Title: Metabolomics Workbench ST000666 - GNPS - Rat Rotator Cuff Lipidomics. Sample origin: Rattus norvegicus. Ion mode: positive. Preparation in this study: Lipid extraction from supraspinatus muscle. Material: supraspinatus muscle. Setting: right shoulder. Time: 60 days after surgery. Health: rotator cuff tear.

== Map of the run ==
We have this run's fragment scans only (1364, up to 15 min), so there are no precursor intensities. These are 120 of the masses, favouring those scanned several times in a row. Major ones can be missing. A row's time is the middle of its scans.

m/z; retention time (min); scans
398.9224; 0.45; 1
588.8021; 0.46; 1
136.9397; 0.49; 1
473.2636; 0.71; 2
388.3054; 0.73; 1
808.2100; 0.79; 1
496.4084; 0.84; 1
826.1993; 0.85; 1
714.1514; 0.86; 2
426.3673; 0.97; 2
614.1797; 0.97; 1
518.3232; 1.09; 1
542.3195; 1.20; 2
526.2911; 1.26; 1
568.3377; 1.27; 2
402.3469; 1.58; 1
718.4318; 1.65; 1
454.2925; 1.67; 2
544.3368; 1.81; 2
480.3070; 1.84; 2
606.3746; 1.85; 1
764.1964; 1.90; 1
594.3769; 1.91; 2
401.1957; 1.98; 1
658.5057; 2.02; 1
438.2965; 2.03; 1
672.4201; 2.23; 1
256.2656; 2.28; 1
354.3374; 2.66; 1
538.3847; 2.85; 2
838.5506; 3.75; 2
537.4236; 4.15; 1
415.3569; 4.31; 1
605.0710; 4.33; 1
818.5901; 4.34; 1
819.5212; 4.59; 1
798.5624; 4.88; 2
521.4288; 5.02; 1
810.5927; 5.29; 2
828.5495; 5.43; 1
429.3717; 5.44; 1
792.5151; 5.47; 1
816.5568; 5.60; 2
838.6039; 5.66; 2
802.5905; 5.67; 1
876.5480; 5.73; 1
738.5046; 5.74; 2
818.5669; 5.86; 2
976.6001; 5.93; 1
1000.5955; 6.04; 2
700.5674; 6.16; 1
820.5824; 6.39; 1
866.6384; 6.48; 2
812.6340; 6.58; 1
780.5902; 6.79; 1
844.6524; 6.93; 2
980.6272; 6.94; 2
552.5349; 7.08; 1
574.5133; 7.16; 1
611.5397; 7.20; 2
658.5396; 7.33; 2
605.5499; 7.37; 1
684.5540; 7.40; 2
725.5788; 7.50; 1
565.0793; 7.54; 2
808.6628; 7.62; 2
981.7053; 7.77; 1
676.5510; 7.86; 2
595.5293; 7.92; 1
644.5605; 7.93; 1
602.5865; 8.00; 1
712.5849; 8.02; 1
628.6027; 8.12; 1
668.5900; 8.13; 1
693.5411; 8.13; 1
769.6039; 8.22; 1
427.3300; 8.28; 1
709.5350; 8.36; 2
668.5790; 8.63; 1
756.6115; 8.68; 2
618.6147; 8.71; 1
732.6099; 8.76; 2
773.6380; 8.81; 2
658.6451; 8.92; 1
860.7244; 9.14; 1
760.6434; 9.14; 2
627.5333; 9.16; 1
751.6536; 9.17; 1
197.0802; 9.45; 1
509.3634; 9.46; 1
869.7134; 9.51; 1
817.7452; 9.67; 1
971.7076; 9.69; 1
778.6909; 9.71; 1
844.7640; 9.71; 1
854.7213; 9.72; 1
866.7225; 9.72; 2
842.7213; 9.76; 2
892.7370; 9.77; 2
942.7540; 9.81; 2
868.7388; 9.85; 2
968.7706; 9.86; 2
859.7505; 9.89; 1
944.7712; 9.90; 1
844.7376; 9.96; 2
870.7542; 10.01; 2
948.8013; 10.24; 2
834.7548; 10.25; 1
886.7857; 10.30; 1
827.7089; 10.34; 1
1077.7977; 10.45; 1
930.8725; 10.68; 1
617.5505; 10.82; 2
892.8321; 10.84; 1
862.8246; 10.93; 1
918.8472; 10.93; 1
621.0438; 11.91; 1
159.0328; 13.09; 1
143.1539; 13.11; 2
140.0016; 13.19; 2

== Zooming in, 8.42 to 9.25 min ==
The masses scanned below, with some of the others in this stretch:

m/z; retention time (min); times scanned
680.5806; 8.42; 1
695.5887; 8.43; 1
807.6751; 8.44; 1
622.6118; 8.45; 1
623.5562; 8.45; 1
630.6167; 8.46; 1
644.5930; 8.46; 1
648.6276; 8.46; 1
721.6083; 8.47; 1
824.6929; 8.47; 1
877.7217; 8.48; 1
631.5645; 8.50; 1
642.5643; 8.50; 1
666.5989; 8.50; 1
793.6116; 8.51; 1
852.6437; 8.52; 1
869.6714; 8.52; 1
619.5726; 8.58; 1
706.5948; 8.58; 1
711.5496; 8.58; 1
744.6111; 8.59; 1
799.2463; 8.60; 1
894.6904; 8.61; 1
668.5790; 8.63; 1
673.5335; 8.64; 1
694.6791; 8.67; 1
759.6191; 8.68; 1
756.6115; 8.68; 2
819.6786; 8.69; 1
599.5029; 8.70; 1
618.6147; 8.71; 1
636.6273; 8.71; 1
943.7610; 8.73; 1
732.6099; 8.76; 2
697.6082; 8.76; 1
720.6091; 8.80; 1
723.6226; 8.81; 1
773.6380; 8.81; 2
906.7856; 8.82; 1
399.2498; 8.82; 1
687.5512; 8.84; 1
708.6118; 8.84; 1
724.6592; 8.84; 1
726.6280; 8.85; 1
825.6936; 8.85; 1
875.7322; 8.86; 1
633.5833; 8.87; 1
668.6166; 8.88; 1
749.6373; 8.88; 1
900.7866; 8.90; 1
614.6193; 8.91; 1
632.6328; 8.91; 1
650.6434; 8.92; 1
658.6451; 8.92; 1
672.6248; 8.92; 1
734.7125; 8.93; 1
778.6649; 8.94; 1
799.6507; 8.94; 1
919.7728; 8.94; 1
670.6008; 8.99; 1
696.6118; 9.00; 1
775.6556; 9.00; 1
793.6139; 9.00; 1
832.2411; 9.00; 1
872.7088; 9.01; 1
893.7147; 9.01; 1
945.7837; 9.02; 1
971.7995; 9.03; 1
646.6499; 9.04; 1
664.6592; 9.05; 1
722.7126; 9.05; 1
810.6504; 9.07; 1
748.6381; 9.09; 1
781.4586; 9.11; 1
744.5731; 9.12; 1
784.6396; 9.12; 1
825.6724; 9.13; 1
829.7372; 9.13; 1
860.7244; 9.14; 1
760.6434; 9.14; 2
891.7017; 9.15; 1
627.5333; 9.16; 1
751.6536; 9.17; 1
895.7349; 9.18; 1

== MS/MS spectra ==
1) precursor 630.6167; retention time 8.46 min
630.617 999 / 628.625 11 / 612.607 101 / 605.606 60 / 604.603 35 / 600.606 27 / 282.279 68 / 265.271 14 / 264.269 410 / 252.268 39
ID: Composition C42H80NO2+; not identified further. (p = 1.00). Class: Sphingolipids.
Peak formulas, by exact mass:
- 630.617 = precursor
- 612.607 = C42H78NO+ (loss of H2O)
- 604.603 = C40H78NO2+ (loss of C2H2)
- 600.606 = C41H78NO+ (loss of CH2O)
- 282.279 = C18H36NO+
- 264.269 = C18H34N+
- 252.268 = C17H34N+

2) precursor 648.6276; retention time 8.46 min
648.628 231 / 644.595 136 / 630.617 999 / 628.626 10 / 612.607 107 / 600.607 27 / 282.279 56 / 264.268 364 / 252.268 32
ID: [M+H]+ of Cer 18:1;O2/24:1, C42H81NO3 (rule-based lipid annotation).
Peak formulas, by exact mass:
- 648.628 = precursor
- 630.617 = C42H80NO2+ (loss of H2O)
- 612.607 = C42H78NO+ (loss of 2 H2O)
- 282.279 = C18H36NO+
- 264.268 = C18H34N+

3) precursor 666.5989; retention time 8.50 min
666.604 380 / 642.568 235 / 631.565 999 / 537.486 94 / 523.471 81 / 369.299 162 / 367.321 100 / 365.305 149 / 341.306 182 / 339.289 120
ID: Ion C41H80NO5+, likely [M+NH4]+ of C41H76O5; structure open. (p = 0.94). Class: Glycerolipids.
Peak formulas, by exact mass:
- 666.604 = precursor
- 631.565 = C41H75O4+ (loss of H2O + NH3)
- 537.486 = C34H65O4+ (loss of C7H15NO)
- 523.471 = C33H63O4+ (loss of C8H17NO)
- 369.299 = C22H41O4+
- 367.321 = C23H43O3+
- 365.305 = C23H41O3+
- 341.306 = C21H41O3+
- 339.289 = C21H39O3+

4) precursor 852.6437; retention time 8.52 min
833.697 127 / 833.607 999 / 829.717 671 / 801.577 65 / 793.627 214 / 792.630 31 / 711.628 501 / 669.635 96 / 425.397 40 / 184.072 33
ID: phosphatidylethanolamine; PE 44:4; C49H90NO8P; [M+H]+.
Peak formulas, by exact mass:
- 711.628 = C47H83O4+ (loss of C2H8NO4P)
- 669.635 = C42H85O5+ (loss of C7H6NO3P)

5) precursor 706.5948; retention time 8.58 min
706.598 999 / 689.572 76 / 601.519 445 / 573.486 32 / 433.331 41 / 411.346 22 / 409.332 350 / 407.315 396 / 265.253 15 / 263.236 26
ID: Ion C43H80NO6+, likely [M+NH4]+ of C43H76O6; structure open. (p = 1.00). Class: Glycerolipids.
Peak formulas, by exact mass:
- 706.598 = precursor
- 689.572 = C43H77O6+ (loss of NH3)
- 601.519 = C39H69O4+ (loss of C4H11NO2)
- 573.486 = C37H65O4+ (loss of C6H15NO2)
- 433.331 = C27H45O4+
- 411.346 = C25H47O4+
- 409.332 = C25H45O4+
- 407.315 = C25H43O4+
- 263.236 = C18H31O+

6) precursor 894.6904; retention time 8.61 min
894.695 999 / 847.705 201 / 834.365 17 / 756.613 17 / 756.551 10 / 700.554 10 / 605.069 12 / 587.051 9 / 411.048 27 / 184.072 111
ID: phosphatidylcholine; PC 44:4; C52H96NO8P; [M+H]+.
Peak formulas, by exact mass:
- 894.695 = precursor
- 756.551 = C42H79NO8P+ (loss of C10H18)

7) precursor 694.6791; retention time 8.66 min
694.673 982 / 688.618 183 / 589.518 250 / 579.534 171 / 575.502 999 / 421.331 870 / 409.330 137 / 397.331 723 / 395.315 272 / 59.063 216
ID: Likely inorganic or metal-containing ion. A better scan would help confirm this. (p = 0.73)

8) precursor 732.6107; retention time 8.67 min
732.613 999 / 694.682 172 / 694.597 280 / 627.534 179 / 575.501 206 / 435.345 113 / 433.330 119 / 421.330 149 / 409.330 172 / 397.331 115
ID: Precursor ion composition C45H82NO6+; no structure assigned.
Peak formulas, by exact mass:
- 732.613 = precursor
- 694.597 = C42H80NO6+ (loss of C3H2)
- 627.534 = C41H71O4+ (loss of C4H11NO2)
- 575.501 = C37H67O4+ (loss of C8H15NO2)
- 435.345 = C27H47O4+
- 433.330 = C27H45O4+
- 421.330 = C26H45O4+
- 409.330 = C25H45O4+
- 397.331 = C24H45O4+

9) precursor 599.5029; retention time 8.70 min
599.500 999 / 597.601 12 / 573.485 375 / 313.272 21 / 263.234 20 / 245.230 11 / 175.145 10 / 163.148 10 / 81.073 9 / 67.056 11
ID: Tentative composition C39H67O4+. (p = 0.71).
Peak formulas, by exact mass:
- 599.500 = precursor
- 573.485 = C37H65O4+ (loss of C2H2)
- 313.272 = C19H37O3+

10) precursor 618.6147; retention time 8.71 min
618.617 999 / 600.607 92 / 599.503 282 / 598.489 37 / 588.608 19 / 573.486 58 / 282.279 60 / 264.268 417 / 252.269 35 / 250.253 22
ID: Composition C41H80NO2+; not identified further. (p = 0.99). Class: Sphingolipids.
Peak formulas, by exact mass:
- 618.617 = precursor
- 600.607 = C41H78NO+ (loss of H2O)
- 588.608 = C40H78NO+ (loss of CH2O)
- 282.279 = C18H36NO+
- 264.268 = C18H34N+
- 252.269 = C17H34N+
- 250.253 = C17H32N+

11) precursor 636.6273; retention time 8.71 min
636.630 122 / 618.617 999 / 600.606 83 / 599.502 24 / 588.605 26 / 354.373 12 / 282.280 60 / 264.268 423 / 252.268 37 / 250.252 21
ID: ceramide; Cer 18:1;O2/23:0; C41H81NO3; [M+H]+.
Peak formulas, by exact mass:
- 636.630 = precursor
- 618.617 = C41H80NO2+ (loss of H2O)
- 600.606 = C41H78NO+ (loss of 2 H2O)
- 282.280 = C18H36NO+
- 264.268 = C18H34N+

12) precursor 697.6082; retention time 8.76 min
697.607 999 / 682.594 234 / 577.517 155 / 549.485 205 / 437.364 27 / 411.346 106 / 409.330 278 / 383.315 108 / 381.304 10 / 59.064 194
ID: Tentative composition C41H81N2O6+. This ion alone may not settle the call. (p = 0.66).
Peak formulas, by exact mass:
- 697.607 = precursor
- 437.364 = C27H49O4+
- 411.346 = C25H47O4+
- 409.330 = C25H45O4+
- 383.315 = C23H43O4+

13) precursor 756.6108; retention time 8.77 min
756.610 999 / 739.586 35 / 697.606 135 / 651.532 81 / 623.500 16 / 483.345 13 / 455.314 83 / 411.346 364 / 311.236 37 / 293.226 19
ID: Level 3: TG 44:6 | C47H78O6 | [M+NH4]+.
Peak formulas, by exact mass:
- 756.610 = precursor
- 739.586 = C47H79O6+ (loss of NH3)
- 651.532 = C43H71O4+ (loss of C4H11NO2)
- 623.500 = C41H67O4+ (loss of C6H15NO2)
- 455.314 = C29H43O4+
- 411.346 = C25H47O4+
- 311.236 = C22H31O+
- 293.226 = C22H29+

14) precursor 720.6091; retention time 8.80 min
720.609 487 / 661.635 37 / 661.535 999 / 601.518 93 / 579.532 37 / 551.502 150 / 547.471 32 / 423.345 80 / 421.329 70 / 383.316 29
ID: Tentative composition C44H82NO6+. A better scan would help confirm this.

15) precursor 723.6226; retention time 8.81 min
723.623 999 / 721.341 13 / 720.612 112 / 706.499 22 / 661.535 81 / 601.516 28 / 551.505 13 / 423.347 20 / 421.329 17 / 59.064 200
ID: Tentative composition C43H83N2O6+. This ion alone may not settle the call.

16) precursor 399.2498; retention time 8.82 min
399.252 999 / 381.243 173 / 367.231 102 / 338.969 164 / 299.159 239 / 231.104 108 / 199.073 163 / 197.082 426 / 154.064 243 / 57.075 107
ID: Tentative composition C18H40O7P+. This spectrum alone may not be enough to confirm it.

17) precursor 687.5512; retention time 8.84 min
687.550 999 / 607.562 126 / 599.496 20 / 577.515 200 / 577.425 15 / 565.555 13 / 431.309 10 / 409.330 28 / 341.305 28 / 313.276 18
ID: Tentative composition C41H76NaO6+.
Peak formulas, by exact mass:
- 687.550 = precursor
- 565.555 = C37H73O3+ (loss of C4H3NaO3)
- 341.305 = C21H41O3+

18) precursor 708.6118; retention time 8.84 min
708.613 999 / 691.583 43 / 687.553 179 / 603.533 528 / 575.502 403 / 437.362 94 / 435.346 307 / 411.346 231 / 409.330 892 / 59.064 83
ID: Lipid: TG 40:2 (C43H78O6, [M+NH4]+).
Peak formulas, by exact mass:
- 708.613 = precursor
- 691.583 = C43H79O6+ (loss of NH3)
- 603.533 = C39H71O4+ (loss of C4H11NO2)
- 575.502 = C37H67O4+ (loss of C6H15NO2)
- 437.362 = C27H49O4+
- 435.346 = C27H47O4+
- 411.346 = C25H47O4+
- 409.330 = C25H45O4+

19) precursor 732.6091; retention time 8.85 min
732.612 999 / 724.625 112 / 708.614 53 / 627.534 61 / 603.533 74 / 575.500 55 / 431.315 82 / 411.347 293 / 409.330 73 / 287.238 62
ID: Tentative composition C45H82NO6+.
Peak formulas, by exact mass:
- 732.612 = precursor
- 627.534 = C41H71O4+ (loss of C4H11NO2)
- 603.533 = C39H71O4+ (loss of C6H11NO2)
- 575.500 = C37H67O4+ (loss of C8H15NO2)
- 431.315 = C27H43O4+
- 411.347 = C25H47O4+
- 409.330 = C25H45O4+
- 287.238 = C20H31O+

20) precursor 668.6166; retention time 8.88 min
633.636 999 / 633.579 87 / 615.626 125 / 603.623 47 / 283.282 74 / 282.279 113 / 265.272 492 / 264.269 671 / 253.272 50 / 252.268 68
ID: Composition C41H82NO5+; not identified further. A better scan would help confirm this. Some main peaks are unassigned, so the spectrum may be mixed.

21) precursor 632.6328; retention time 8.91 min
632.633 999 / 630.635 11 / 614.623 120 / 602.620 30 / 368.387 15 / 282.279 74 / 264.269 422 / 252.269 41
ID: Composition C42H82NO2+; not identified further. (p = 1.00). Class: Sphingolipids.
Peak formulas, by exact mass:
- 632.633 = precursor
- 614.623 = C42H80NO+ (loss of H2O)
- 602.620 = C41H80NO+ (loss of CH2O)
- 282.279 = C18H36NO+
- 264.269 = C18H34N+
- 252.269 = C17H34N+

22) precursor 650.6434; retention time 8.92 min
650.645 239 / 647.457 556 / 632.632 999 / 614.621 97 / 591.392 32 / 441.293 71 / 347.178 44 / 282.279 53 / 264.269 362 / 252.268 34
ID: Cer 18:1;O2/24:0, C42H83NO3, [M+H]+; ceramide by its class-specific fragments.
Peak formulas, by exact mass:
- 650.645 = precursor
- 632.632 = C42H82NO2+ (loss of H2O)
- 614.621 = C42H80NO+ (loss of 2 H2O)
- 282.279 = C18H36NO+
- 264.269 = C18H34N+

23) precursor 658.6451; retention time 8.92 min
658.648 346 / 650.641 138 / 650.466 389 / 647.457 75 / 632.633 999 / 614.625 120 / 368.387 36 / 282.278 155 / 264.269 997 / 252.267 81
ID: Tentative composition C44H84NO2+. A better scan would help confirm this. (p = 0.67).
Peak formulas, by exact mass:
- 658.648 = precursor
- 632.633 = C42H82NO2+ (loss of C2H2)
- 614.625 = C42H80NO+ (loss of C2H4O)
- 282.278 = C18H36NO+
- 264.269 = C18H34N+
- 252.267 = C17H34N+

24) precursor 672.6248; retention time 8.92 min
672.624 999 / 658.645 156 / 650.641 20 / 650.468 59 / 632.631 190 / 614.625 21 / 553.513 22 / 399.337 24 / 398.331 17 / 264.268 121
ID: Appears at about the same time as scan 22, and together they fit one molecule, C42H83NO3, as [M+H]+ there and [M+Na]+ here. Tentatively the lipid Cer 42:1;O2 (C42H83NO3, [M+Na]+). This ion alone may not settle the call. (p = 0.51).
Peak formulas, by exact mass:
- 672.624 = precursor
- 614.625 = C42H80NO+
- 264.268 = C18H34N+

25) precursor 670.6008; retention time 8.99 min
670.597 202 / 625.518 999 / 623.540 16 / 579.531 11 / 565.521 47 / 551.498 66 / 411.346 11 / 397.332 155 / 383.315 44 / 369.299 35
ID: Tentative composition C40H80NO6+. A better scan would help confirm this. Some main peaks are unassigned, so the spectrum may be mixed.

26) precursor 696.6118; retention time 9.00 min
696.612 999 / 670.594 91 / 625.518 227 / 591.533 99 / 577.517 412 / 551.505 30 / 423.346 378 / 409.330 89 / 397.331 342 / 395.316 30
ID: Composition C42H82NO6+; not identified further. (p = 0.98). Class: Glycerolipids.
Peak formulas, by exact mass:
- 696.612 = precursor
- 670.594 = C40H80NO6+ (loss of C2H2)
- 591.533 = C38H71O4+ (loss of C4H11NO2)
- 577.517 = C37H69O4+ (loss of C5H13NO2)
- 551.505 = C35H67O4+ (loss of C7H15NO2)
- 423.346 = C26H47O4+
- 409.330 = C25H45O4+
- 397.331 = C24H45O4+
- 395.316 = C24H43O4+

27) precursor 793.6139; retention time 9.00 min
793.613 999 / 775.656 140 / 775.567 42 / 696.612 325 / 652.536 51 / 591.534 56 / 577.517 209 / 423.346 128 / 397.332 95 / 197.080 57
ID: Unassigned.

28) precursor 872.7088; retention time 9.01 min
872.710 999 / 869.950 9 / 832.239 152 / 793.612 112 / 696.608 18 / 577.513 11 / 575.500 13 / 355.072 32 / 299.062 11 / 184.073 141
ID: phosphatidylcholine; PC 42:1; C50H98NO8P; [M+H]+.
Peak formulas, by exact mass:
- 872.710 = precursor
- 696.608 = C42H83NO4P+ (loss of C8H16O4)
- 575.500 = C37H67O4+
- 184.073 = C5H15NO4P+

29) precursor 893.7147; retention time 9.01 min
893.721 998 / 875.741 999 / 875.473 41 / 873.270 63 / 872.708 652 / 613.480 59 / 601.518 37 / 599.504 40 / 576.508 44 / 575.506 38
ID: Tentative composition C55H98NaO7+. This ion alone may not settle the call. Some main peaks are unassigned, so the spectrum may be mixed.

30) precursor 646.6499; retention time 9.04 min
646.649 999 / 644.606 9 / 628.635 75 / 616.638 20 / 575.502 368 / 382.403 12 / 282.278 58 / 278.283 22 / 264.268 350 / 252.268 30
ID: Composition C43H84NO2+; not identified further. (p = 0.93). Class: Sphingolipids.
Peak formulas, by exact mass:
- 646.649 = precursor
- 628.635 = C43H82NO+ (loss of H2O)
- 616.638 = C42H82NO+ (loss of CH2O)
- 282.278 = C18H36NO+
- 278.283 = C19H36N+
- 264.268 = C18H34N+
- 252.268 = C17H34N+

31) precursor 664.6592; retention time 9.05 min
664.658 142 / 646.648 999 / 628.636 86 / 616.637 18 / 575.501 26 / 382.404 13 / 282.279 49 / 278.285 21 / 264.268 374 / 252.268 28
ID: Fragments are those of a ceramide. Mass fits Cer 18:1;O2/25:0, C43H85NO3, as [M+H]+. Double-bond positions are not determined.
Peak formulas, by exact mass:
- 664.658 = precursor
- 646.648 = C43H84NO2+ (loss of H2O)
- 628.636 = C43H82NO+ (loss of 2 H2O)
- 282.279 = C18H36NO+
- 264.268 = C18H34N+

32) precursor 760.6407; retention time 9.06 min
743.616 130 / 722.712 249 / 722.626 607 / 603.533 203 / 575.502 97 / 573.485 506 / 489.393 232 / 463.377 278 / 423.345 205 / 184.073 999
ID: Formula only (level 4): ion C47H86NO6+; adduct uncertain.
Peak formulas, by exact mass:
- 743.616 = C47H83O6+ (loss of NH3)
- 722.626 = C44H84NO6+ (loss of C3H2)
- 603.533 = C39H71O4+ (loss of C8H15NO2)
- 575.502 = C37H67O4+ (loss of C10H19NO2)
- 573.485 = C37H65O4+ (loss of C10H21NO2)
- 489.393 = C31H53O4+
- 463.377 = C29H51O4+
- 423.345 = C26H47O4+

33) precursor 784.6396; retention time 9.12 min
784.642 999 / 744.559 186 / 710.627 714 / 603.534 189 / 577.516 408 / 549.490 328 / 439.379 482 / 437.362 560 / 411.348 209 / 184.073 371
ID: Formula only (level 4): ion C49H86NO6+; adduct uncertain.
Peak formulas, by exact mass:
- 784.642 = precursor
- 603.534 = C39H71O4+ (loss of C10H15NO2)
- 577.516 = C37H69O4+
- 439.379 = C27H51O4+
- 437.362 = C27H49O4+
- 411.348 = C25H47O4+

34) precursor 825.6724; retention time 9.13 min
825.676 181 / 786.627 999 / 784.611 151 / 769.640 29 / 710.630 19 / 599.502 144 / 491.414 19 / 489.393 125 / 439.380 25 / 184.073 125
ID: Tentative composition C51H89N2O6+. This ion alone may not settle the call.

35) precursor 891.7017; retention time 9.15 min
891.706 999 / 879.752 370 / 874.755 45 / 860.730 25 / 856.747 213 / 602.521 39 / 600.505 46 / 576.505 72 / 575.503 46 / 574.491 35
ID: Tentative composition C55H96NaO7+. This ion alone may not settle the call.

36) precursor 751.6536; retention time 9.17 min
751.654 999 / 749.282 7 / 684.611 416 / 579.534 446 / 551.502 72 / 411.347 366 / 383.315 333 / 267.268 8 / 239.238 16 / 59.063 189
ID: Tentative composition C45H87N2O6+. This ion alone may not settle the call. (p = 0.89).
Peak formulas, by exact mass:
- 751.654 = precursor
- 684.611 = C41H82NO6+ (loss of C4H5N)
- 579.534 = C37H71O4+ (loss of C8H16N2O2)
- 551.502 = C35H67O4+
- 411.347 = C25H47O4+
- 383.315 = C23H43O4+

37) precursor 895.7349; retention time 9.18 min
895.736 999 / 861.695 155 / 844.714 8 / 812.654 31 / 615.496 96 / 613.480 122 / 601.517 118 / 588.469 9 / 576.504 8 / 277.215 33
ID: Tentative composition C57H99O7+. A better scan would help confirm this. (p = 0.77).
Peak formulas, by exact mass:
- 895.736 = precursor
- 861.695 = C56H93O6+
- 812.654 = C51H88O7+•
- 615.496 = C39H67O5+
- 613.480 = C39H65O5+
- 601.517 = C39H69O4+
- 277.215 = C18H29O2+
Ranked candidates for C57H98O7 [M+H]+:
- CCCCCCCC=CCC=CCCCCCCCCCCCC(=O)OCC1OC(OC2CCC3(C)C(=CCC4C3CCC3(C)C(C(C)CCCC(C)C)CCC43)C2)C(O)C(O)C1O, p=0.10
- CCCCCCCCC=CCCCCCCCC(=O)OCCCCCCC(CCCCCCOC(=O)CCCCCCCC=CCCCCCCCC)OC(=O)Oc1ccc(C)cc1, p=0.06
- CCCCCCCCC=CCCCCCCCCCCCC(=O)OCC1OC(OC2CCC3(C)C(=CCC4C3CCC3(C)C(C(C)C=CC(CC)C(C)C)CCC43)C2)C(O)C(O)C1O, p=0.03
- something else, p=0.81

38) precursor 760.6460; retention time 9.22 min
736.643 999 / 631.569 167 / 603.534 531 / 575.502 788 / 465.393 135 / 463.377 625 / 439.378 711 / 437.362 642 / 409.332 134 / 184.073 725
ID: Precursor ion composition C47H86NO6+; no structure assigned.
Peak formulas, by exact mass:
- 603.534 = C39H71O4+ (loss of C8H15NO2)
- 575.502 = C37H67O4+ (loss of C10H19NO2)
- 465.393 = C29H53O4+
- 463.377 = C29H51O4+
- 439.378 = C27H51O4+
- 437.362 = C27H49O4+
- 409.332 = C25H45O4+

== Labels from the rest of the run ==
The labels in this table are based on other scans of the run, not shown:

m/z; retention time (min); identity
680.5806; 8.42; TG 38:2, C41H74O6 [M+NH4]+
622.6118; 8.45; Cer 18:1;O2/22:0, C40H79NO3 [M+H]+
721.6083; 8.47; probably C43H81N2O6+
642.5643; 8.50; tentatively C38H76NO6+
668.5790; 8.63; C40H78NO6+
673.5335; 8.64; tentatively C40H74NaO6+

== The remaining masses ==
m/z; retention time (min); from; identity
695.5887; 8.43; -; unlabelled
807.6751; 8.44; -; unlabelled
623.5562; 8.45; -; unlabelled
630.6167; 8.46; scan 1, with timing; probably [M+H-H2O]+ of the molecule that gives 648.6276 (Cer 18:1;O2/24:1)
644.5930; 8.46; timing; probably [M+Na]+ of the molecule that gives 622.6118 (Cer 18:1;O2/22:0)
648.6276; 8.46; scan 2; Cer 18:1;O2/24:1, C42H81NO3 [M+H]+
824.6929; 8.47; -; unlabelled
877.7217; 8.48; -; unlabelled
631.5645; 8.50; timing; probably [M+H-H2O]+ of the molecule that gives 666.5989 (C41H76O5)
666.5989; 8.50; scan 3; probably C41H76O5 [M+NH4]+
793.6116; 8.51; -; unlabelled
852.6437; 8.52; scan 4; PE 44:4, C49H90NO8P [M+H]+
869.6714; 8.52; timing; probably [M+NH4]+ of the molecule that gives 852.6437 (PE 44:4)
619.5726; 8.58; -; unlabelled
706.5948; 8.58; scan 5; probably C43H76O6 [M+NH4]+
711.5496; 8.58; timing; probably [M+Na]+ of the molecule that gives 706.5948 (C43H76O6)
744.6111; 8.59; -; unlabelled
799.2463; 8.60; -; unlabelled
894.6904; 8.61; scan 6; PC 44:4, C52H96NO8P [M+H]+
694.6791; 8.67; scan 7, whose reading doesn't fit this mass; unlabelled
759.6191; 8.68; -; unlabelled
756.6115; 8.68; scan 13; TG 44:6, C47H78O6 [M+NH4]+
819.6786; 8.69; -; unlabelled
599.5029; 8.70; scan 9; tentatively C39H67O4+
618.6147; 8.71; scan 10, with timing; probably [M+H-H2O]+ of the molecule that gives 636.6273 (Cer 18:1;O2/23:0)
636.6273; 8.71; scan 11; Cer 18:1;O2/23:0, C41H81NO3 [M+H]+
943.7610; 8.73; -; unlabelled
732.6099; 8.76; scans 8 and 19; C45H82NO6+
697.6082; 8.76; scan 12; tentatively C41H81N2O6+
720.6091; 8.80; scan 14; tentatively C44H82NO6+
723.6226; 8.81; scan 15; tentatively C43H83N2O6+
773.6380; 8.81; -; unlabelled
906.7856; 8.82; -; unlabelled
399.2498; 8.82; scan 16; tentatively C18H40O7P+
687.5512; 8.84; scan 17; tentatively C41H76NaO6+
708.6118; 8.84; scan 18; TG 40:2, C43H78O6 [M+NH4]+
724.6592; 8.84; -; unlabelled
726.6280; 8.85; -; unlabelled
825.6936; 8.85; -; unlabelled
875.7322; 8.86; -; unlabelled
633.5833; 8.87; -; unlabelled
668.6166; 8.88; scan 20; probably C41H82NO5+ (the spectrum may be mixed)
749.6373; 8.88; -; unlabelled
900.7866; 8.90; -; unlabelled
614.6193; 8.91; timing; probably [M+H-2H2O]+ of the molecule that gives 650.6434 (Cer 18:1;O2/24:0)
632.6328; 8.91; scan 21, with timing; probably [M+H-H2O]+ of the molecule that gives 650.6434 (Cer 18:1;O2/24:0)
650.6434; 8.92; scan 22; Cer 18:1;O2/24:0, C42H83NO3 [M+H]+
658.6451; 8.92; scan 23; tentatively C44H84NO2+
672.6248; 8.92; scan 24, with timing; probably [M+Na]+ of the molecule that gives 650.6434 (Cer 18:1;O2/24:0)
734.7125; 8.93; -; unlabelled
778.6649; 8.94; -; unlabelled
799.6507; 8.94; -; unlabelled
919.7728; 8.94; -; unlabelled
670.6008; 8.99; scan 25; tentatively C40H80NO6+ (the spectrum may be mixed)
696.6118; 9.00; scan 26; C42H82NO6+
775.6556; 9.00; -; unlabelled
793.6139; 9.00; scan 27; unlabelled
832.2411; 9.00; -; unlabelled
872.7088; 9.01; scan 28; PC 42:1, C50H98NO8P [M+H]+
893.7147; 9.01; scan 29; tentatively C55H98NaO7+ (the spectrum may be mixed)
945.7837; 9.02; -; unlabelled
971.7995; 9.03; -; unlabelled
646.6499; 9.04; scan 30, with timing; probably [M+H-H2O]+ of the molecule that gives 664.6592 (Cer 18:1;O2/25:0)
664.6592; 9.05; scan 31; Cer 18:1;O2/25:0, C43H85NO3 [M+H]+
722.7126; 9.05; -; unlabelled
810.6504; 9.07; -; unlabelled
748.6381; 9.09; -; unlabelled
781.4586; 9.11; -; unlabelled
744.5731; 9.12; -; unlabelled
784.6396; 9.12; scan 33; C49H86NO6+
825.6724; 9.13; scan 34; tentatively C51H89N2O6+
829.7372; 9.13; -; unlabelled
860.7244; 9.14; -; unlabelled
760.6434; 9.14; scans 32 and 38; C47H86NO6+
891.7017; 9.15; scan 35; tentatively C55H96NaO7+
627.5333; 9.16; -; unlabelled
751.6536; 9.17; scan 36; tentatively C45H87N2O6+
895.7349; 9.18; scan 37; tentatively C57H99O7+

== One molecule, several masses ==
- At 8.45 min, 2 masses probably come from one molecule, Cer 18:1;O2/22:0 (C40H79NO3): 622.6118 [M+H]+ and 644.5930 [M+Na]+.
- At 8.46 min, 2 masses probably come from one molecule, Cer 18:1;O2/24:1 (C42H81NO3): 648.6276 [M+H]+ and 630.6167 [M+H-H2O]+.
- At 8.50 min, 2 masses probably come from one molecule, C41H76O5: 666.5989 [M+NH4]+ and 631.5645 [M+H-H2O]+.
- At 8.52 min, 2 masses probably come from one molecule, PE 44:4 (C49H90NO8P): 852.6437 [M+H]+ and 869.6714 [M+NH4]+.
- At 8.58 min, 2 masses probably come from one molecule, C43H76O6: 706.5948 [M+NH4]+ and 711.5496 [M+Na]+.
- At 8.71 min, 2 masses probably come from one molecule, Cer 18:1;O2/23:0 (C41H81NO3): 636.6273 [M+H]+ and 618.6147 [M+H-H2O]+.
- At 8.92 min, 4 masses probably come from one molecule, Cer 18:1;O2/24:0 (C42H83NO3): 650.6434 [M+H]+, 672.6248 [M+Na]+, 632.6328 [M+H-H2O]+ and 614.6193 [M+H-2H2O]+.
- At 9.05 min, 2 masses probably come from one molecule, Cer 18:1;O2/25:0 (C43H85NO3): 664.6592 [M+H]+ and 646.6499 [M+H-H2O]+.